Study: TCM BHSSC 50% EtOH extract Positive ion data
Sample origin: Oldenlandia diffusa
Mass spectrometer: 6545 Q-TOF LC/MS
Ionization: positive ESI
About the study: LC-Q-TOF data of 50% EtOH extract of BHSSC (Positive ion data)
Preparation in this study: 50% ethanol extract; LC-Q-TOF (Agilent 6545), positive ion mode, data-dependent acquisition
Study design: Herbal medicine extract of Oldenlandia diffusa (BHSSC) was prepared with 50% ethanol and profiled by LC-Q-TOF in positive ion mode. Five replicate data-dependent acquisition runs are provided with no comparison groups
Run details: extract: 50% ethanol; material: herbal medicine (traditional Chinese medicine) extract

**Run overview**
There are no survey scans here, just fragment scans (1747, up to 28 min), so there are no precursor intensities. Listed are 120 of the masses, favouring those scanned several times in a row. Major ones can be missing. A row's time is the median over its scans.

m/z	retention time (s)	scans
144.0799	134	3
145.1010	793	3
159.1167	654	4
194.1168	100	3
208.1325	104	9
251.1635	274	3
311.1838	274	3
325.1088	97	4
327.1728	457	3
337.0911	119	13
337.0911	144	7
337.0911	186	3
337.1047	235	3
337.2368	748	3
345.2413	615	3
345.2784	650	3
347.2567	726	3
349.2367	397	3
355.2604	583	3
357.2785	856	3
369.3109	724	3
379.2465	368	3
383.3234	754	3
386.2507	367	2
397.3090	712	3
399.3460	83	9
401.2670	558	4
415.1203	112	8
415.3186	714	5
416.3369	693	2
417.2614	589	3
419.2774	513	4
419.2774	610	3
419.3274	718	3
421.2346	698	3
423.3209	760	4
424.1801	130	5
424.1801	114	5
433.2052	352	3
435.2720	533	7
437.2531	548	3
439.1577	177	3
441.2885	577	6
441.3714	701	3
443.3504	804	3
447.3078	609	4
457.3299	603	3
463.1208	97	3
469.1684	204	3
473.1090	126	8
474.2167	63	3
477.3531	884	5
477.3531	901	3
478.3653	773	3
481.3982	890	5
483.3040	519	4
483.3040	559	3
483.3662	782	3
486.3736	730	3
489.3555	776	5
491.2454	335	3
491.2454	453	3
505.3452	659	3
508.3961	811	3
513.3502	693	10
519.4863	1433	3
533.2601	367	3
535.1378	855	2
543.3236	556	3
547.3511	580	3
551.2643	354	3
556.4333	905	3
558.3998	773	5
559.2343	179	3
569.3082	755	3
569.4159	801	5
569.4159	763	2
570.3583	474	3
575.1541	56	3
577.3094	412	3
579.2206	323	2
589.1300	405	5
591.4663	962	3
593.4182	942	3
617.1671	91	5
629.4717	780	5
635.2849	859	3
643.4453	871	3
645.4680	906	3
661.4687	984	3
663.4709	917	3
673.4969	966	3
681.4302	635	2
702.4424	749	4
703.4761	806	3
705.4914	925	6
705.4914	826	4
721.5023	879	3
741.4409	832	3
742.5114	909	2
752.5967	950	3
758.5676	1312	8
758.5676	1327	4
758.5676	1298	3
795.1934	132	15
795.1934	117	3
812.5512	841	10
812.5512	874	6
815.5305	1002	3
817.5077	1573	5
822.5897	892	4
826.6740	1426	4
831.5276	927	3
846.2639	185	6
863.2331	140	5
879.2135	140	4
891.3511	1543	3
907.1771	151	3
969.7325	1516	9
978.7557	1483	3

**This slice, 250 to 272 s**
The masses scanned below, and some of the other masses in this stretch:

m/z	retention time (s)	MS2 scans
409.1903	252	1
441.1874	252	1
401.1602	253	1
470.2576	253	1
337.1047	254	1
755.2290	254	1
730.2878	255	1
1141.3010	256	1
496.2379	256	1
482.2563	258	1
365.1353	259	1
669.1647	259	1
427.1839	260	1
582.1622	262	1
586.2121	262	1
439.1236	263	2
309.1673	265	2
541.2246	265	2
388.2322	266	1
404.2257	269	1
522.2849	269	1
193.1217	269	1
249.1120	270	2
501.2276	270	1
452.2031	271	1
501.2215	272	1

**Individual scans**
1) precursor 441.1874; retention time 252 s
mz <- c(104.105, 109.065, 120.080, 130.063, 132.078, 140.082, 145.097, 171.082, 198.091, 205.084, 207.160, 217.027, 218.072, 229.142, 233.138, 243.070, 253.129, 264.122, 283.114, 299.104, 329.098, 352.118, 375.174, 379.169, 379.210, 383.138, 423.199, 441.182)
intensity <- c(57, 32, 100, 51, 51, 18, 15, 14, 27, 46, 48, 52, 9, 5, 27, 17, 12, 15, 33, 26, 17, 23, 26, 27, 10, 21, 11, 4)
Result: Not annotated.

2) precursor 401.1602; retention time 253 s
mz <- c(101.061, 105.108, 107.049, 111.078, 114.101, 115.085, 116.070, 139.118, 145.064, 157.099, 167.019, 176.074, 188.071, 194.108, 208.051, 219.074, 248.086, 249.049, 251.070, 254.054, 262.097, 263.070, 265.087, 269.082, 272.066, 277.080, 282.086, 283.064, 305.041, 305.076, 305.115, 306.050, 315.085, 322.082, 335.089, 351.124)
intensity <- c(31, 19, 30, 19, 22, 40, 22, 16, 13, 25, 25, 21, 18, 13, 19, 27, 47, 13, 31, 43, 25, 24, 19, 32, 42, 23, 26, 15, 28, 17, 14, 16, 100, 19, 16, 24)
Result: Tentative composition C22H25O7+.

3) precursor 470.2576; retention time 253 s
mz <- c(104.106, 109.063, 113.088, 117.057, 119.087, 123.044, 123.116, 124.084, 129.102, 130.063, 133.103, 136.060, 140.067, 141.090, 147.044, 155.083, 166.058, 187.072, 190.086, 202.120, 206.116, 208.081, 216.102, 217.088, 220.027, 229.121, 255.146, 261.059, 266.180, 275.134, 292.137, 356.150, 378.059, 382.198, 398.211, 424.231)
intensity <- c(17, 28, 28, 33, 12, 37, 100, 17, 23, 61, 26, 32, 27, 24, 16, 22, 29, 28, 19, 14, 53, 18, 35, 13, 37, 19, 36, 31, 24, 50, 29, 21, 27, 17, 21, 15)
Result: Fragments with one fitting formula: 123.116 C9H15+, 104.106 C5H14NO+. Possible markers: 104.106 (choline).

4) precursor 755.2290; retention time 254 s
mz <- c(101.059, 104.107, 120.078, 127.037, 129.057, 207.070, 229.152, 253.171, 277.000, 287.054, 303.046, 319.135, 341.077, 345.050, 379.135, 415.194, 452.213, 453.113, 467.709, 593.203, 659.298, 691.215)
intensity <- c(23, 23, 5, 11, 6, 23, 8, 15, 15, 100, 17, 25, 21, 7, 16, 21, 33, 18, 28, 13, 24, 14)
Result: Neutral losses: CH2O2 + H2O to 691.215. Fragments with one fitting formula: 104.107 C5H14NO+. Possible markers: 104.107 (choline).

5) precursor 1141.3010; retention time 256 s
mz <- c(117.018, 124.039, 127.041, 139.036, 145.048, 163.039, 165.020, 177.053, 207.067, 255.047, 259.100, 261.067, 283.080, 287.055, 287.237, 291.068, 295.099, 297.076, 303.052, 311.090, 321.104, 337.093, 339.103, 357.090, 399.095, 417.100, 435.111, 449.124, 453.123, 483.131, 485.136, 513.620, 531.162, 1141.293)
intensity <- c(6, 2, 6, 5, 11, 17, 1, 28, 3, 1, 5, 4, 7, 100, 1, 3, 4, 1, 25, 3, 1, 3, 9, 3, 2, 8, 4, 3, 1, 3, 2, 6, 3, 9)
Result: Tentative composition C53H57O28+.
Ranked candidates for C53H56O28 [M+H]+:
COc1cc(C=CC(=O)OCC2OC(OC3C(Oc4c(-c5ccc(O)cc5)oc5cc(OC6OC(CO)C(O)C(O)C6O)cc(O)c5c4=O)OC(COC(=O)C=Cc4ccc(O)c(O)c4)C(O)C3O)C(O)C(O)C2O)cc(OC)c1O, p=13%
not listed, p=87%

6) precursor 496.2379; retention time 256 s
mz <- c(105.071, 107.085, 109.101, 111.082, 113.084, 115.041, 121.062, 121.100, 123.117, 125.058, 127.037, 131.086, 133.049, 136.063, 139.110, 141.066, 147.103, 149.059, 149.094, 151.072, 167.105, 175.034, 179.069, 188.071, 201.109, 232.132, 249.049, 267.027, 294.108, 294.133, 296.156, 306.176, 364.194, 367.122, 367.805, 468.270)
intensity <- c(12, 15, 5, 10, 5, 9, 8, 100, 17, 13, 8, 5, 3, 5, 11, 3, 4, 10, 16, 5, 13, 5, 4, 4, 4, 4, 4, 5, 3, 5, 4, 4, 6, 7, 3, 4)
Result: Tentative composition C21H38NO12+.

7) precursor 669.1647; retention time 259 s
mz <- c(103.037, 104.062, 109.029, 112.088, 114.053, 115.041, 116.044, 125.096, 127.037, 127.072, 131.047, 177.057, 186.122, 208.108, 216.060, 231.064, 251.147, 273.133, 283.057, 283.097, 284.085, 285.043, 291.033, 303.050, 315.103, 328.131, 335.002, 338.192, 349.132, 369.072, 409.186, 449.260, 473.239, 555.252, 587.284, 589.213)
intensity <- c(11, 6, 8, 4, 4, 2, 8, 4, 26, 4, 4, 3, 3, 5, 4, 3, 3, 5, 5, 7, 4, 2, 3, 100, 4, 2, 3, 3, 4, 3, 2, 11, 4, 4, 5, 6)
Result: C29H33O18+; most likely C29H32O18 as [M+H]+. No structure assigned. Likely class: Flavonoids.

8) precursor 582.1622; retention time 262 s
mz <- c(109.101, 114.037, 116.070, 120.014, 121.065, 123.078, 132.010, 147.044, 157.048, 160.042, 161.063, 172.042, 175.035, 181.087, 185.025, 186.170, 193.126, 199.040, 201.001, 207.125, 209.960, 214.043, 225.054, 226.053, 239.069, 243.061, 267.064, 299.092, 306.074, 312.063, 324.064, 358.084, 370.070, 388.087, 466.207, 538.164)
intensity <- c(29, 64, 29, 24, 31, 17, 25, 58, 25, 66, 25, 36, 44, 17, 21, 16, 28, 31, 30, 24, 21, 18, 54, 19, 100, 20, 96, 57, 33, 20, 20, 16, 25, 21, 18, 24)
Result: Fragments with one fitting formula: 116.070 C5H10NO2+, 109.101 C8H13+.

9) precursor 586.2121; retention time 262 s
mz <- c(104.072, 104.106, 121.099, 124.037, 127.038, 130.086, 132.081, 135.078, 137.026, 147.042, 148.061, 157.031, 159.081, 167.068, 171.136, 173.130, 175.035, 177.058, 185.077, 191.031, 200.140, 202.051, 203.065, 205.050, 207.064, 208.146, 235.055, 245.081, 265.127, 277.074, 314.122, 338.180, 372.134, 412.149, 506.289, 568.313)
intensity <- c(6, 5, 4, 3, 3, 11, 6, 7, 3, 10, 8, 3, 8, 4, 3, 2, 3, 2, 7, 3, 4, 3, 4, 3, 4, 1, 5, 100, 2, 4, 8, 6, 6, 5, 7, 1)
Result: C26H36NO14+; most likely C26H32O14 as [M+NH4]+. No structure assigned.

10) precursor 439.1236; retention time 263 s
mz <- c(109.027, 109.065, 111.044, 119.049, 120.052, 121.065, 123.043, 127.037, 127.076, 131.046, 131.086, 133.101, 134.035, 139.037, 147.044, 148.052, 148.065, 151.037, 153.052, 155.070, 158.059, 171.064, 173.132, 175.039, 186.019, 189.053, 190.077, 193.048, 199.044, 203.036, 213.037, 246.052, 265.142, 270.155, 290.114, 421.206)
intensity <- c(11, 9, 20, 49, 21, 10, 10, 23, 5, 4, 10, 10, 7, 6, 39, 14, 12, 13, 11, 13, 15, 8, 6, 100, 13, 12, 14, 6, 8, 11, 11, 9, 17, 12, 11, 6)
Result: Tentative composition C20H23O11+.

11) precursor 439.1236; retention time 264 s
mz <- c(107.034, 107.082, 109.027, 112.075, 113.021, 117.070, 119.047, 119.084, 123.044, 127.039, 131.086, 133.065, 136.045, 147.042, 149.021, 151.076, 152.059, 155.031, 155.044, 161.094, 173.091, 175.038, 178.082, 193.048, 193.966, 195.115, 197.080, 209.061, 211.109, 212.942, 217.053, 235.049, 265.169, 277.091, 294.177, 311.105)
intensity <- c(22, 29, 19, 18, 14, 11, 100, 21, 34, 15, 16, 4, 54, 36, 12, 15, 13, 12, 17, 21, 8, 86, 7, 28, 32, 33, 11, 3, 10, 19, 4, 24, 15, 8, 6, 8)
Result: Tentative composition C20H23O11+.

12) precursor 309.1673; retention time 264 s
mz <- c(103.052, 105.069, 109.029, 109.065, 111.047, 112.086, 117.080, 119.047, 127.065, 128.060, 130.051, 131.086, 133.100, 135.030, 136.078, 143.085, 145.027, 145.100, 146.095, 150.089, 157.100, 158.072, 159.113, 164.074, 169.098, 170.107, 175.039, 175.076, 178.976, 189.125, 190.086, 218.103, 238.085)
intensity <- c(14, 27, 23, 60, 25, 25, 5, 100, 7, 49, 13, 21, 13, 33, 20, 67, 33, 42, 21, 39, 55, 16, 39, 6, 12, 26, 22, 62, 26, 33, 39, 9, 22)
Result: Fragments with one fitting formula: 143.085 C11H11+, 131.086 C10H11+, 109.029 C6H5O2+, 105.069 C8H9+.

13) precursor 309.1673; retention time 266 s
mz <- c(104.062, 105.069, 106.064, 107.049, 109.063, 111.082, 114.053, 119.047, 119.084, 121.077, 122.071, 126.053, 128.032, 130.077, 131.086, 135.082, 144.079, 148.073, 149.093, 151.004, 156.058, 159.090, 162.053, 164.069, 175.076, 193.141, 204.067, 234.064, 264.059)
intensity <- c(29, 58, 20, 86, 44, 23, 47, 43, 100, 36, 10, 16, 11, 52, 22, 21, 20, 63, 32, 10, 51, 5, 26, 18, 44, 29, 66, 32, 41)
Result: Fragments with one fitting formula: 131.086 C10H11+, 105.069 C8H9+.

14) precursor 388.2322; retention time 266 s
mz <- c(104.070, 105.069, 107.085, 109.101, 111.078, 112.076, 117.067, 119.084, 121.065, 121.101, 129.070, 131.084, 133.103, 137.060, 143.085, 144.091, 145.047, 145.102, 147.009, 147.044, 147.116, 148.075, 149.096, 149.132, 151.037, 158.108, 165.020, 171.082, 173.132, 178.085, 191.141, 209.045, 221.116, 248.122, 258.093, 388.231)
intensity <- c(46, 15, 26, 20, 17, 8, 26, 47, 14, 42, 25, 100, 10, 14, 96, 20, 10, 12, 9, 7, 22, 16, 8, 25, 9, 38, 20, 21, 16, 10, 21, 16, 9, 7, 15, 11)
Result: Fragments with one fitting formula: 143.085 C11H11+, 129.070 C10H9+, 109.101 C8H13+, 105.069 C8H9+, 104.070 C4H10NO2+.

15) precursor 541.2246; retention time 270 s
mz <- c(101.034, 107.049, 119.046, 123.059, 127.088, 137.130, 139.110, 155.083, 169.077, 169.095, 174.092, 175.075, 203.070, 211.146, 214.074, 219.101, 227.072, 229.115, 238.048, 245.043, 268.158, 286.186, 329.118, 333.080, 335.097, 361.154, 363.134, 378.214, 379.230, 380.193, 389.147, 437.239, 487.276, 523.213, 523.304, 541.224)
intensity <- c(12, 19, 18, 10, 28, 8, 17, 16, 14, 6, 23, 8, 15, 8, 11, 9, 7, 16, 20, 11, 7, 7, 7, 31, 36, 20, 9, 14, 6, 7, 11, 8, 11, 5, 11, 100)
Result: Neutral losses: H2O to 523.213. Fragments with one fitting formula: 127.088 C6H11N2O+. Formula candidates: C22H33N6O10+ 0.11; C28H31F2N4O5+ 0.09.

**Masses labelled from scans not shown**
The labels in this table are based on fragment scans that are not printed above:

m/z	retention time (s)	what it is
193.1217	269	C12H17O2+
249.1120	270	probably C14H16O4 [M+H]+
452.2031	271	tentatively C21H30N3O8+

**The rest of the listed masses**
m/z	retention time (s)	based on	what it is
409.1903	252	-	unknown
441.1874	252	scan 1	unknown
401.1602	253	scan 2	tentatively C22H25O7+
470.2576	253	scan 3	unknown
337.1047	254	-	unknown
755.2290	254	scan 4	unknown
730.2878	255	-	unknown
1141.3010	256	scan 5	tentatively C53H57O28+
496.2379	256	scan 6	tentatively C21H38NO12+
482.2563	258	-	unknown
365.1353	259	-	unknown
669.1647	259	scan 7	probably C29H32O18 [M+H]+
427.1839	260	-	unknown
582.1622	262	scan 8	unknown
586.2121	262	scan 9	probably C26H32O14 [M+NH4]+
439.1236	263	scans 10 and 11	tentatively C20H23O11+
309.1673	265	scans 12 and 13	unknown
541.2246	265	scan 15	unknown
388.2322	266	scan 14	unknown
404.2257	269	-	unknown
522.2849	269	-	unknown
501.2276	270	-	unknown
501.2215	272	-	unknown